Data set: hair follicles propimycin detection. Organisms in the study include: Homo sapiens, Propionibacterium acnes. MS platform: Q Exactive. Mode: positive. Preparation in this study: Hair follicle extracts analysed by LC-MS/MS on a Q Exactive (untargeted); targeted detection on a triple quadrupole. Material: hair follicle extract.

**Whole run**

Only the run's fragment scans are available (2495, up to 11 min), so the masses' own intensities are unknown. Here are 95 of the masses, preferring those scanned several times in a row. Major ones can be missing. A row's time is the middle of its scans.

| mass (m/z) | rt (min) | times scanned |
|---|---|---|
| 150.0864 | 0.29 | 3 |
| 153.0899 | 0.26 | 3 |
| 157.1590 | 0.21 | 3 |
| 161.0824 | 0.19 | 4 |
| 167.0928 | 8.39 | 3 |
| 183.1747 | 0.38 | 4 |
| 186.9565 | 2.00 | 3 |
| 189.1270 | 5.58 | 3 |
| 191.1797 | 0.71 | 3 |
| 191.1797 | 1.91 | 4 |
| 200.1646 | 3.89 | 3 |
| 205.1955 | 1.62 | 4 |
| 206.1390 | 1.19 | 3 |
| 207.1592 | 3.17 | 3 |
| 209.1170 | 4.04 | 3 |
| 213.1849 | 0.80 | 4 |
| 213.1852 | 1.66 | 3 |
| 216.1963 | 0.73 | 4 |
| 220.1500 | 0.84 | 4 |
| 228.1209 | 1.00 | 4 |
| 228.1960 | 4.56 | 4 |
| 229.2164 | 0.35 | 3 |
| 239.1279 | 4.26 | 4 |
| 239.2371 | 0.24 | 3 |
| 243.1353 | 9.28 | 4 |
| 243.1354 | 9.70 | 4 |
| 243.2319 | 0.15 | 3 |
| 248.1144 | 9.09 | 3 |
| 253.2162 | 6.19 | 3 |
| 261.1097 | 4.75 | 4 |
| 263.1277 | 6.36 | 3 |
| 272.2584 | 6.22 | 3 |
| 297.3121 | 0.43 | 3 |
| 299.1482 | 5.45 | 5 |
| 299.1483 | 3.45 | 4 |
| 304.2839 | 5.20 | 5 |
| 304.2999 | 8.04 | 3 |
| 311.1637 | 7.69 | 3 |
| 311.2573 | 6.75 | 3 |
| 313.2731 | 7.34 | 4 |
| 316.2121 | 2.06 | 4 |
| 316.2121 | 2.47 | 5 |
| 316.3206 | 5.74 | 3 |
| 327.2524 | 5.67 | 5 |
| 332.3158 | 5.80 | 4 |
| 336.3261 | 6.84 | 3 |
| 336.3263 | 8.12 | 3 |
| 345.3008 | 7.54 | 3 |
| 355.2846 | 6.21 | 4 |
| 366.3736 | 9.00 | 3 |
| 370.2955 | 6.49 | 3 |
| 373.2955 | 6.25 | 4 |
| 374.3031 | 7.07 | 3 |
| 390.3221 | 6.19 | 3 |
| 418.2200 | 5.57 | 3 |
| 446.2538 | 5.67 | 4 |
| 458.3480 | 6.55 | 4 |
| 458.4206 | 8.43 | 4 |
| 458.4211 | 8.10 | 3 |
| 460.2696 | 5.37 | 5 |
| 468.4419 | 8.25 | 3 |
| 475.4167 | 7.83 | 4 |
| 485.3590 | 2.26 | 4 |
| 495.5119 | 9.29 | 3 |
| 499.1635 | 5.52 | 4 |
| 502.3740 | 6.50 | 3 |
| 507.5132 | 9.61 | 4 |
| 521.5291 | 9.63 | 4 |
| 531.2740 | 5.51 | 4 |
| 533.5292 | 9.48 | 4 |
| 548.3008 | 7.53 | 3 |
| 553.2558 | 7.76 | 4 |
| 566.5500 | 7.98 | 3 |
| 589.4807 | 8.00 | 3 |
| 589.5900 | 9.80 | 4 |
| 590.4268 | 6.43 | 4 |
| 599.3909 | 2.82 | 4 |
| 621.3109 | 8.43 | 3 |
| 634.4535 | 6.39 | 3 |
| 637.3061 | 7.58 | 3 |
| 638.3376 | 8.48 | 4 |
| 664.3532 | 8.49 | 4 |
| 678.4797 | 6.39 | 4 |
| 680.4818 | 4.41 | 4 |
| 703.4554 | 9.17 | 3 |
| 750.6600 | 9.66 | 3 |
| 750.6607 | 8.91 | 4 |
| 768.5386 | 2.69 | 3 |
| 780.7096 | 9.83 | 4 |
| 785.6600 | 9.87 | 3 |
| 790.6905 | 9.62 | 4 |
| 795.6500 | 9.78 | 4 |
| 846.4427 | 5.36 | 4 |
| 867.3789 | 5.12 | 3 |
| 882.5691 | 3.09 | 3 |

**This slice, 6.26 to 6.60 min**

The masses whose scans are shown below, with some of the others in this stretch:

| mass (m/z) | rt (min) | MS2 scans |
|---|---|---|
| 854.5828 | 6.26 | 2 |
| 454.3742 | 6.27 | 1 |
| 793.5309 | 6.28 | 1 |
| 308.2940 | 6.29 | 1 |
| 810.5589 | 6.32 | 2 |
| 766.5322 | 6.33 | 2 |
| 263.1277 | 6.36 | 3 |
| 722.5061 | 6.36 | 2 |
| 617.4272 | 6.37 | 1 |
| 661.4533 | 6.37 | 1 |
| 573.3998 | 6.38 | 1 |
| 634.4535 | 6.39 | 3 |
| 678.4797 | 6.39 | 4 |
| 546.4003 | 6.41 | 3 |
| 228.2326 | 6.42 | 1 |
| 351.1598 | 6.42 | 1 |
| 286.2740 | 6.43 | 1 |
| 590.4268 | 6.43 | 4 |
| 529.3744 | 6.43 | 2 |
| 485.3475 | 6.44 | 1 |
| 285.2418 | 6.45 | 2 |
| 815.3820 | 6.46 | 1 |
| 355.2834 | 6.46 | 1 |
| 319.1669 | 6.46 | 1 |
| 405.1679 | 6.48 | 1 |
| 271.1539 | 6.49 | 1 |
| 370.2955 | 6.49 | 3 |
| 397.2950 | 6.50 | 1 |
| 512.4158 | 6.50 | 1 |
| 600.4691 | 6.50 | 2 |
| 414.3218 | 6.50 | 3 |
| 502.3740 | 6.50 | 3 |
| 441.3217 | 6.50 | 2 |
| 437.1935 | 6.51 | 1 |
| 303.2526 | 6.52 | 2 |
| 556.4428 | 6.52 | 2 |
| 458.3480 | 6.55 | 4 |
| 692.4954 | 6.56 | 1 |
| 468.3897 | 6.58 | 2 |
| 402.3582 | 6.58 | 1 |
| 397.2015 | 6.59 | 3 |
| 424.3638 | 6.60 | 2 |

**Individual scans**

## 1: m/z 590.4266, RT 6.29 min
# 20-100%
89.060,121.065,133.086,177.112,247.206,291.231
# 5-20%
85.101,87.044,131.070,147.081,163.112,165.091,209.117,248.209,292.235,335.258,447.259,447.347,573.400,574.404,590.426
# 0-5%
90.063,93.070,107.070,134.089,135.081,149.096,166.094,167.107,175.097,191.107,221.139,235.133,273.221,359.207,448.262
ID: [M+NH4]+ of C31H56O9; a weak lead is CCCCCCCCCc1ccc(OCCOCCOCCOCCOCCOCCOCCOCCO)cc1 or something close to it. (p = 0.52).
Peaks:
- 85.101 C6H13+
- 87.044 C4H7O2+
- 121.065 C8H9O+
- 131.070 C6H11O3+
- 147.081 C10H11O+
- 163.112 C11H15O+
- 165.091 C10H13O2+
- 209.117 C12H17O3+
- 247.206 C17H27O+
- 291.231 C19H31O2+
- 447.259 C22H39O9+
- 447.347 C28H47O4+
- 573.400 C31H57O9+
- 590.426 C31H60NO9+ precursor
Ranked candidates for C31H56O9 [M+NH4]+:
- CCCCCCCCCc1ccc(OCCOCCOCCOCCOCCOCCOCCOCCO)cc1 (30%)
- CCCCCCC(C)(C)c1ccc(OCCOCCOCCOCCOCCOCCOCCOCCO)cc1 (20%)
- other (50%)

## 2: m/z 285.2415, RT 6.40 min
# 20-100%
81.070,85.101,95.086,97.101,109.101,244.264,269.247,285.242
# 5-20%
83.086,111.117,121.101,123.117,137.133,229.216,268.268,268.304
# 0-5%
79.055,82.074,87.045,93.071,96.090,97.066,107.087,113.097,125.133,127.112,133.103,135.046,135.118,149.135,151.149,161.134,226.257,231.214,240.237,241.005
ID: Tentatively the lipid MG 14:0 (C17H34O4, [M+H-H2O]+). (p = 0.64).
Peaks:
- 79.055 C6H7+
- 81.070 C6H9+
- 83.086 C6H11+
- 85.101 C6H13+
- 87.045 C4H7O2+
- 93.071 C7H9+
- 95.086 C7H11+
- 97.066 C6H9O+
- 97.101 C7H13+
- 109.101 C8H13+
- 111.117 C8H15+
- 113.097 C7H13O+
- 125.133 C9H17+
- 127.112 C8H15O+
- 137.133 C10H17+
- 229.216 C14H29O2+
- 285.242 C17H33O3+ precursor

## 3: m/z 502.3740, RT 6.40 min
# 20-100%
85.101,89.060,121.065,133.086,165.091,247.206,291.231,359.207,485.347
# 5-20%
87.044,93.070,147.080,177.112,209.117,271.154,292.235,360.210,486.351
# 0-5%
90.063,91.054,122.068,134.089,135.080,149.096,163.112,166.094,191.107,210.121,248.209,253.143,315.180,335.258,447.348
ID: C27H52NO7+; most likely C27H48O7 as [M+NH4]+. No structure assigned. (p = 0.99).
Peaks:
- 85.101 C6H13+
- 87.044 C4H7O2+
- 93.070 C7H9+
- 121.065 C8H9O+
- 147.080 C10H11O+
- 165.091 C10H13O2+
- 209.117 C12H17O3+
- 247.206 C17H27O+
- 271.154 C14H23O5+
- 359.207 C18H31O7+
- 485.347 C27H49O7+
Ranked candidates for C27H48O7 [M+NH4]+:
- CCCCCCC(C)(C)c1ccc(OCCOCCOCCOCCOCCOCCO)cc1 (21%)
- CCCCCCCCCc1ccc(OCCOCCOCCOCCOCCOCCO)cc1 (14%)
- other (65%)

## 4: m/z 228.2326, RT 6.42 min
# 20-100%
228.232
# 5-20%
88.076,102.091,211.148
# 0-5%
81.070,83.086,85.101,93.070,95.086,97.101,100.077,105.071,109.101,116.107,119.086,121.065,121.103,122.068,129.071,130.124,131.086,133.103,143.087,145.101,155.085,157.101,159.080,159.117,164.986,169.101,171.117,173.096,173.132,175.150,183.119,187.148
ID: [M+H]+ of C14H29NO; a weak lead is Tetradecanamide, CCCCCCCCCCCCCC(N)=O or something close to it. (p = 0.56).
Peaks:
- 81.070 C6H9+
- 83.086 C6H11+
- 85.101 C6H13+
- 88.076 C4H10NO+
- 93.070 C7H9+
- 95.086 C7H11+
- 97.101 C7H13+
- 100.077 C5H10NO+
- 102.091 C5H12NO+
- 109.101 C8H13+
- 116.107 C6H14NO+
- 228.232 C14H30NO+ precursor

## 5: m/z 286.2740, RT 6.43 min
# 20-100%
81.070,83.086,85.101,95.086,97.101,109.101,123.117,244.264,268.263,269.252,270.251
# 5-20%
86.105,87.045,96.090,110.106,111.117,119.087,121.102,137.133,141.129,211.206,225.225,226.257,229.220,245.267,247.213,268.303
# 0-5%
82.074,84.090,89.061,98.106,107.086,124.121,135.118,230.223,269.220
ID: Precursor loses H2O to 268.263, C2H2O to 244.264. Low-mass fragments fit 111.117 C8H15+, 97.101 C7H13+, 87.045 C4H7O2+, 85.101 C6H13+, 83.086 C6H11+, 81.070 C6H9+. No confident formula. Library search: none.

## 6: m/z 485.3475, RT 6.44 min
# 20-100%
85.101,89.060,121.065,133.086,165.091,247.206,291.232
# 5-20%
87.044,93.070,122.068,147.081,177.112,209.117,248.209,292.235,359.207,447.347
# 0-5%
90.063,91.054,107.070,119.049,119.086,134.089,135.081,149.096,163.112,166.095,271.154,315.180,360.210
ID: Comes out with scan 3, and together they fit one molecule, C27H48O7, as [M+NH4]+ there and [M+H]+ here. [M+H]+ of C27H48O7; a weak lead is CCCCCCCCCc1ccc(OCCOCCOCCOCCOCCOCCO)cc1 or something close to it. (p = 0.51). Class: Benzene and substituted derivatives.
Peaks:
- 85.101 C6H13+
- 87.044 C4H7O2+
- 93.070 C7H9+
- 121.065 C8H9O+
- 147.081 C10H11O+
- 165.091 C10H13O2+
- 209.117 C12H17O3+
- 247.206 C17H27O+
- 291.232 C19H31O2+
- 315.180 C16H27O6+
- 359.207 C18H31O7+
Ranked candidates for C27H48O7 [M+H]+:
- CCCCCCCCCc1ccc(OCCOCCOCCOCCOCCOCCO)cc1 (12%)
- CCCCCCC(C)(C)c1ccc(OCCOCCOCCOCCOCCOCCO)cc1 (12%)
- other (76%)

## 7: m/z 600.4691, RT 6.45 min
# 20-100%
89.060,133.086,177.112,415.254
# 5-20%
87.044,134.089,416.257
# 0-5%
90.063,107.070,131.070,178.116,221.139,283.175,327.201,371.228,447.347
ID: Likely Polidocanol, CCCCCCCCCCCCOCCOCCOCCOCCOCCOCCOCCOCCOCCO or a close isomer (C30H62O10, [M+NH4]+). (p = 0.73).
Peaks:
- 87.044 C4H7O2+
- 89.060 C4H9O2+
- 133.086 C6H13O3+
- 177.112 C8H17O4+
- 221.139 C10H21O5+
- 415.254 C18H39O10+

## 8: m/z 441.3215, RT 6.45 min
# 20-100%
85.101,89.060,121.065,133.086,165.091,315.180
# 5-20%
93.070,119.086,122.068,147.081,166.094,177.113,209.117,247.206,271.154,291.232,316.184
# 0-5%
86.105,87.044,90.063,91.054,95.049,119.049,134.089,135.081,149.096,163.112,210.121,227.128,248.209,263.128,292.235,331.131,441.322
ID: C25H45O6+; most likely C25H44O6 as [M+H]+. No structure assigned. (p = 0.99).
Peaks:
- 85.101 C6H13+
- 87.044 C4H7O2+
- 91.054 C7H7+
- 93.070 C7H9+
- 119.086 C9H11+
- 121.065 C8H9O+
- 147.081 C10H11O+
- 165.091 C10H13O2+
- 209.117 C12H17O3+
- 227.128 C12H19O4+
- 247.206 C17H27O+
- 271.154 C14H23O5+
- 291.232 C19H31O2+
- 315.180 C16H27O6+
- 441.322 C25H45O6+ precursor
Ranked candidates for C25H44O6 [M+H]+:
- CCCCCCC(C)(C)c1ccc(OCCOCCOCCOCCOCCO)cc1 (23%)
- CCCCCCCCCc1ccc(OCCOCCOCCOCCOCCO)cc1 (22%)
- other (55%)

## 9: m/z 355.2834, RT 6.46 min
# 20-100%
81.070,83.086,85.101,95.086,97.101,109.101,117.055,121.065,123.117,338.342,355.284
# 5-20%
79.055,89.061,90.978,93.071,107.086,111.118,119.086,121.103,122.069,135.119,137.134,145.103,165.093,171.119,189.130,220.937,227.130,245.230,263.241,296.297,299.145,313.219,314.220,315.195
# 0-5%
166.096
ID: The ion is C21H39O4+. (p = 0.99).
Peaks:
- 79.055 C6H7+
- 81.070 C6H9+
- 83.086 C6H11+
- 85.101 C6H13+
- 93.071 C7H9+
- 95.086 C7H11+
- 97.101 C7H13+
- 107.086 C8H11+
- 109.101 C8H13+
- 111.118 C8H15+
- 117.055 C5H9O3+
- 119.086 C9H11+
- 121.065 C8H9O+
- 355.284 C21H39O4+ precursor

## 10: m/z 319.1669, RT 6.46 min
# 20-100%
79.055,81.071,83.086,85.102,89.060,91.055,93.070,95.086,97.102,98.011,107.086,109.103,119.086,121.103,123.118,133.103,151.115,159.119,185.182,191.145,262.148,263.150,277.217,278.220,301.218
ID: Low-mass fragments fit 119.086 C9H11+, 107.086 C8H11+, 95.086 C7H11+, 93.070 C7H9+, 89.060 C4H9O2+, 85.102 C6H13+, 83.086 C6H11+, 81.071 C6H9+, 79.055 C6H7+. Possible markers: 89.060 (polyethylene glycol unit). No confident formula. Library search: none.

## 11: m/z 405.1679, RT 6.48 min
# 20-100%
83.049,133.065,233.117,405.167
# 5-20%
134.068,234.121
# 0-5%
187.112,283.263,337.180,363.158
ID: Low-mass fragments fit 83.049 C5H7O+. Formula candidates: C17H29N2O7S+, score 0.14. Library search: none.

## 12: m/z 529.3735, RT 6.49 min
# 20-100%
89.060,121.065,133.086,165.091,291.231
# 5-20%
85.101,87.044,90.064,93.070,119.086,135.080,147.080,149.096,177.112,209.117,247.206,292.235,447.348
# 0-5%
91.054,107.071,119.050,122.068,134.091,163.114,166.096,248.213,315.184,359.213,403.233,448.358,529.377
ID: C29H53O8+; most likely C29H52O8 as [M+H]+. No structure assigned. (p = 0.99).
Peaks:
- 85.101 C6H13+
- 87.044 C4H7O2+
- 91.054 C7H7+
- 93.070 C7H9+
- 119.086 C9H11+
- 121.065 C8H9O+
- 135.080 C9H11O+
- 147.080 C10H11O+
- 149.096 C10H13O+
- 165.091 C10H13O2+
- 209.117 C12H17O3+
- 247.206 C17H27O+
- 291.231 C19H31O2+
- 403.233 C20H35O8+
- 447.348 C28H47O4+
- 529.377 C29H53O8+ precursor
Ranked candidates for C29H52O8 [M+H]+:
- CCCCCCCCCc1ccc(OCCOCCOCCOCCOCCOCCOCCO)cc1 (22%)
- CCCCCCC(C)(C)c1ccc(OCCOCCOCCOCCOCCOCCOCCO)cc1 (15%)
- other (63%)

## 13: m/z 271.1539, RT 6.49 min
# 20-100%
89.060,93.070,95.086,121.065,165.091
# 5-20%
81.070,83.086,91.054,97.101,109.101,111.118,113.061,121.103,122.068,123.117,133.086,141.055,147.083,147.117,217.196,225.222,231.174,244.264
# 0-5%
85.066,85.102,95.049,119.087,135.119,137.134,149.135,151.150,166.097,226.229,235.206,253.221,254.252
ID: C14H23O5+; most likely C14H22O5 as [M+H]+. No structure assigned. (p = 0.94). Class: Phenol ethers.
Peaks:
- 81.070 C6H9+
- 83.086 C6H11+
- 89.060 C4H9O2+
- 91.054 C7H7+
- 93.070 C7H9+
- 95.049 C6H7O+
- 95.086 C7H11+
- 97.101 C7H13+
- 109.101 C8H13+
- 121.065 C8H9O+
- 133.086 C6H13O3+
- 141.055 C7H9O3+
- 147.117 C11H15+
- 165.091 C10H13O2+
Ranked candidates for C14H22O5 [M+H]+:
- 2-[2-[2-(2-phenoxyethoxy)ethoxy]ethoxy]ethanol, OCCOCCOCCOCCOc1ccccc1 (44%)
- other (56%)

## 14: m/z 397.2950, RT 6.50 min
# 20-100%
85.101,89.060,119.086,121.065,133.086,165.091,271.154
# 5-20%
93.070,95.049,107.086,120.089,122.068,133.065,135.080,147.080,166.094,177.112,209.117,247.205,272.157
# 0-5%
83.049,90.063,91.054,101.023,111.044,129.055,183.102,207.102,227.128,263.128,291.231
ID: C23H41O5+; most likely C23H40O5 as [M+H]+. No structure assigned. (p = 0.96).
Peaks:
- 83.049 C5H7O+
- 85.101 C6H13+
- 93.070 C7H9+
- 95.049 C6H7O+
- 107.086 C8H11+
- 111.044 C6H7O2+
- 119.086 C9H11+
- 121.065 C8H9O+
- 133.065 C9H9O+
- 135.080 C9H11O+
- 147.080 C10H11O+
- 165.091 C10H13O2+
- 209.117 C12H17O3+
- 247.205 C17H27O+
- 271.154 C14H23O5+
- 291.231 C19H31O2+
Ranked candidates for C23H40O5 [M+H]+:
- CCCCCCC(C)(C)c1ccc(OCCOCCOCCOCCO)cc1 (25%)
- nonoxynol 4, CCCCCCCCCc1ccc(OCCOCCOCCOCCO)cc1 (19%)
- other (56%)

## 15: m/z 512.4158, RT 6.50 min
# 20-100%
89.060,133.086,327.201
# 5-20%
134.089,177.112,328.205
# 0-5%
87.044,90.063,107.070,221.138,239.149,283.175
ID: C26H58NO8+; most likely C26H54O8 as [M+NH4]+. No structure assigned. (p = 0.96). Class: Organooxygen compounds.
Peaks:
- 89.060 C4H9O2+
- 133.086 C6H13O3+
- 177.112 C8H17O4+
- 239.149 C10H23O6+
- 327.201 C14H31O8+

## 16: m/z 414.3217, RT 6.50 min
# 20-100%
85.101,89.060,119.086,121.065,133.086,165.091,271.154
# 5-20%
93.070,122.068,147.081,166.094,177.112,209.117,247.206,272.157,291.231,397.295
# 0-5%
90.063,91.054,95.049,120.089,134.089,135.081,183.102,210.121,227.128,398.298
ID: Comes out with scan 14, and together they fit one molecule, C23H40O5, as [M+H]+ there and [M+NH4]+ here. So this ion is probably C23H44NO5+.
Peaks:
- 85.101 C6H13+
- 93.070 C7H9+
- 95.049 C6H7O+
- 121.065 C8H9O+
- 147.081 C10H11O+
- 165.091 C10H13O2+
- 183.102 C10H15O3+
- 209.117 C12H17O3+
- 227.128 C12H19O4+
- 271.154 C14H23O5+

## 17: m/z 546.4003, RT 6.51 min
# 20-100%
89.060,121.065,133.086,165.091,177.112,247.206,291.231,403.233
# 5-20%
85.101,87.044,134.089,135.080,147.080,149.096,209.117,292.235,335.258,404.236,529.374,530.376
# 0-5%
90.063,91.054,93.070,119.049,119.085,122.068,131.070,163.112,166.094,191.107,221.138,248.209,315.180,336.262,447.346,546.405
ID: Comes out with scan 12, and the two masses fit one molecule, C29H52O8, as [M+H]+ there and [M+NH4]+ here. [M+NH4]+ of C29H52O8; a weak lead is CCCCCCCCCc1ccc(OCCOCCOCCOCCOCCOCCOCCO)cc1 or something close to it. (p = 0.52).
Peaks:
- 85.101 C6H13+
- 87.044 C4H7O2+
- 93.070 C7H9+
- 121.065 C8H9O+
- 135.080 C9H11O+
- 147.080 C10H11O+
- 149.096 C10H13O+
- 163.112 C11H15O+
- 165.091 C10H13O2+
- 209.117 C12H17O3+
- 247.206 C17H27O+
- 291.231 C19H31O2+
- 403.233 C20H35O8+
- 447.346 C28H47O4+
- 529.374 C29H53O8+
- 546.405 C29H56NO8+ precursor
Ranked candidates for C29H52O8 [M+NH4]+:
- CCCCCCCCCc1ccc(OCCOCCOCCOCCOCCOCCOCCO)cc1 (22%)
- CCCCCCC(C)(C)c1ccc(OCCOCCOCCOCCOCCOCCOCCO)cc1 (18%)
- other (60%)

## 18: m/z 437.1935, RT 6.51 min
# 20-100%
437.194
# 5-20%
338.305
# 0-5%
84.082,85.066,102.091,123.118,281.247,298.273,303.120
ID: The ion is C24H30NaO6+. This scan alone may not settle the call.

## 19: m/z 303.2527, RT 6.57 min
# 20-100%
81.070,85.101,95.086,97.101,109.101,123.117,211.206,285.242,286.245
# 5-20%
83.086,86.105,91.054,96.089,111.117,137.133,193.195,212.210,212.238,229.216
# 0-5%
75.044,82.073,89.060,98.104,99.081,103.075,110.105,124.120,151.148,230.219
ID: Comes out with scan 2, and the two masses fit one molecule, C17H34O4, as [M+H-H2O]+ there and [M+H]+ here. Level 3: C17H34O4 | [M+H]+ | MG 14:0 or isomer.
Peaks:
- 75.044 C3H7O2+
- 81.070 C6H9+
- 83.086 C6H11+
- 85.101 C6H13+
- 95.086 C7H11+
- 97.101 C7H13+
- 109.101 C8H13+
- 111.117 C8H15+
- 137.133 C10H17+
- 193.195 C14H25+
- 211.206 C14H27O+
- 229.216 C14H29O2+
- 285.242 C17H33O3+

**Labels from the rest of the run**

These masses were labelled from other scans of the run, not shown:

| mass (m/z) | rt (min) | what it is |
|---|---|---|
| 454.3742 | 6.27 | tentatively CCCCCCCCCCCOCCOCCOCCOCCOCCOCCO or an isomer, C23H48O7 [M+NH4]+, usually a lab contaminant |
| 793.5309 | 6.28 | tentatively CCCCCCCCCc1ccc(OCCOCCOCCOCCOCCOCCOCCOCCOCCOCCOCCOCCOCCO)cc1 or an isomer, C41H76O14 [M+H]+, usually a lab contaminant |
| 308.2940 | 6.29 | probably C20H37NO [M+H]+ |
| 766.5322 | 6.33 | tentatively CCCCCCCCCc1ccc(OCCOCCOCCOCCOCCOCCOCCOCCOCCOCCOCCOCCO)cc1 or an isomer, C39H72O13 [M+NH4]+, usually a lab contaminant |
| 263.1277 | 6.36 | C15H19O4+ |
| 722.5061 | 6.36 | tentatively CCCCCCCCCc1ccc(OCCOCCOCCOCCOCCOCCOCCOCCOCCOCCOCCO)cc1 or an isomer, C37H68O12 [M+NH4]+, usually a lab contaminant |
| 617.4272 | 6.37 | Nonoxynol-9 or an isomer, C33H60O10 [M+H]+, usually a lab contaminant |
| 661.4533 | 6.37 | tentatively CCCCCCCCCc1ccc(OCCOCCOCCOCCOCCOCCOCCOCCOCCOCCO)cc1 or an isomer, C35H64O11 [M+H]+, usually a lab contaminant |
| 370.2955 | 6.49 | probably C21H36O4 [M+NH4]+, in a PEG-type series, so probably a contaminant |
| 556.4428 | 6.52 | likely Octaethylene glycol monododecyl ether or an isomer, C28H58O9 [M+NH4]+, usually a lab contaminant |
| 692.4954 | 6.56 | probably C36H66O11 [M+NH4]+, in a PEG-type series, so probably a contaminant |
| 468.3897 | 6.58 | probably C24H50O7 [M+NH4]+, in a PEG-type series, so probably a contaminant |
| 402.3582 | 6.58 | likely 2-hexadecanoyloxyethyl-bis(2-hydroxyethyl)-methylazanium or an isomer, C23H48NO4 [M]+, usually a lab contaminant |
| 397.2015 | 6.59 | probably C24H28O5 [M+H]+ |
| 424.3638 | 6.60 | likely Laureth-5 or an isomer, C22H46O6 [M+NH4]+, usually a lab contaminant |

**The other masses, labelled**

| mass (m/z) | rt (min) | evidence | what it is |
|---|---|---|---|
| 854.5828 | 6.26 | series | likely a PEG-type polymer or detergent, one of a series with steps of C2H4O |
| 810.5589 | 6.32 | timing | probably [M+NH4]+ of the molecule that gives 793.5309 (C41H76O14), usually a lab contaminant |
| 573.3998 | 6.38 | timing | probably [M+H]+ of the molecule that gives 590.4268 (tentatively CCCCCCCCCc1ccc(OCCOCCOCCOCCOCCOCCOCCOCCO)cc1 or an isomer), usually a lab contaminant |
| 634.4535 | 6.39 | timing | probably [M+NH4]+ of the molecule that gives 617.4272 (Nonoxynol-9 or an isomer), usually a lab contaminant |
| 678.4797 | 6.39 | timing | probably [M+NH4]+ of the molecule that gives 661.4533 (C35H64O11), usually a lab contaminant |
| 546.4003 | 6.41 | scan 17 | tentatively CCCCCCCCCc1ccc(OCCOCCOCCOCCOCCOCCOCCO)cc1 or an isomer, C29H52O8 [M+NH4]+, usually a lab contaminant |
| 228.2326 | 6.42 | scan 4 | tentatively Tetradecanamide or an isomer, C14H29NO [M+H]+, usually a lab contaminant |
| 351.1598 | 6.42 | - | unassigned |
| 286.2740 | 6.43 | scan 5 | unassigned |
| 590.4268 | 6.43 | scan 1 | tentatively CCCCCCCCCc1ccc(OCCOCCOCCOCCOCCOCCOCCOCCO)cc1 or an isomer, C31H56O9 [M+NH4]+, usually a lab contaminant |
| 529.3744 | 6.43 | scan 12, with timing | probably [M+H]+ of the molecule that gives 546.4003 (tentatively CCCCCCCCCc1ccc(OCCOCCOCCOCCOCCOCCOCCO)cc1 or an isomer), usually a lab contaminant |
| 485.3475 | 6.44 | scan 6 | tentatively CCCCCCCCCc1ccc(OCCOCCOCCOCCOCCOCCO)cc1 or an isomer, C27H48O7 [M+H]+, usually a lab contaminant |
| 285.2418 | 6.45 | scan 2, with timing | probably [M+H-H2O]+ of the molecule that gives 303.2526 (tentatively MG 14:0 or an isomer) |
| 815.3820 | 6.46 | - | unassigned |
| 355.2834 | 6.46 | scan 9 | C21H39O4+ |
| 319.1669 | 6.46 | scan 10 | unassigned |
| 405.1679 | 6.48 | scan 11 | unassigned |
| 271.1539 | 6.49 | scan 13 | probably C14H22O5 [M+H]+ |
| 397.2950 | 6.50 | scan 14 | probably C23H40O5 [M+H]+, in a PEG-type series, so probably a contaminant |
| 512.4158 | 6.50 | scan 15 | probably C26H54O8 [M+NH4]+, in a PEG-type series, so probably a contaminant |
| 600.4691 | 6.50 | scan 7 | likely Polidocanol or an isomer, C30H62O10 [M+NH4]+, usually a lab contaminant |
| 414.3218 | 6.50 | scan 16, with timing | probably [M+NH4]+ of the molecule that gives 397.2950 (C23H40O5), in a PEG-type series, so probably a contaminant |
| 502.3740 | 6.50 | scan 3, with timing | probably [M+NH4]+ of the molecule that gives 485.3475 (tentatively CCCCCCCCCc1ccc(OCCOCCOCCOCCOCCOCCO)cc1 or an isomer), usually a lab contaminant |
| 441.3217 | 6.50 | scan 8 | probably C25H44O6 [M+H]+, in a PEG-type series, so probably a contaminant |
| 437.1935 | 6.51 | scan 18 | probably C24H30NaO6+ |
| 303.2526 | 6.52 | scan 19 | tentatively MG 14:0 or an isomer, C17H34O4 [M+H]+ |
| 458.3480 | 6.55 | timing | probably [M+NH4]+ of the molecule that gives 441.3217 (C25H44O6), in a PEG-type series, so probably a contaminant |

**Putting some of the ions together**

- At 6.28 min, 2 masses probably come from one molecule, tentatively CCCCCCCCCc1ccc(OCCOCCOCCOCCOCCOCCOCCOCCOCCOCCOCCOCCOCCO)cc1 or an isomer (C41H76O14), usually a lab contaminant: 793.5309 [M+H]+ and 810.5589 [M+NH4]+.
- At 6.37 min, 2 masses probably come from one molecule, Nonoxynol-9 or an isomer (C33H60O10), usually a lab contaminant: 617.4272 [M+H]+ and 634.4535 [M+NH4]+.
- At 6.37 min, 2 masses probably come from one molecule, tentatively CCCCCCCCCc1ccc(OCCOCCOCCOCCOCCOCCOCCOCCOCCOCCO)cc1 or an isomer (C35H64O11), usually a lab contaminant: 661.4533 [M+H]+ and 678.4797 [M+NH4]+.
- At 6.41 min, 2 masses probably come from one molecule, tentatively CCCCCCCCCc1ccc(OCCOCCOCCOCCOCCOCCOCCO)cc1 or an isomer (C29H52O8), usually a lab contaminant: 546.4003 [M+NH4]+ and 529.3744 [M+H]+.
- At 6.43 min, 2 masses probably come from one molecule, tentatively CCCCCCCCCc1ccc(OCCOCCOCCOCCOCCOCCOCCOCCO)cc1 or an isomer (C31H56O9), usually a lab contaminant: 590.4268 [M+NH4]+ and 573.3998 [M+H]+.
- At 6.44 min, 2 masses probably come from one molecule, tentatively CCCCCCCCCc1ccc(OCCOCCOCCOCCOCCOCCO)cc1 or an isomer (C27H48O7), usually a lab contaminant: 485.3475 [M+H]+ and 502.3740 [M+NH4]+.
- At 6.50 min, 2 masses probably come from one molecule, C23H40O5, in a PEG-type series, so probably a contaminant: 397.2950 [M+H]+ and 414.3218 [M+NH4]+.
- At 6.50 min, 2 masses probably come from one molecule, C25H44O6, in a PEG-type series, so probably a contaminant: 441.3217 [M+H]+ and 458.3480 [M+NH4]+.
- At 6.52 min, 2 masses probably come from one molecule, tentatively MG 14:0 or an isomer (C17H34O4): 303.2526 [M+H]+ and 285.2418 [M+H-H2O]+.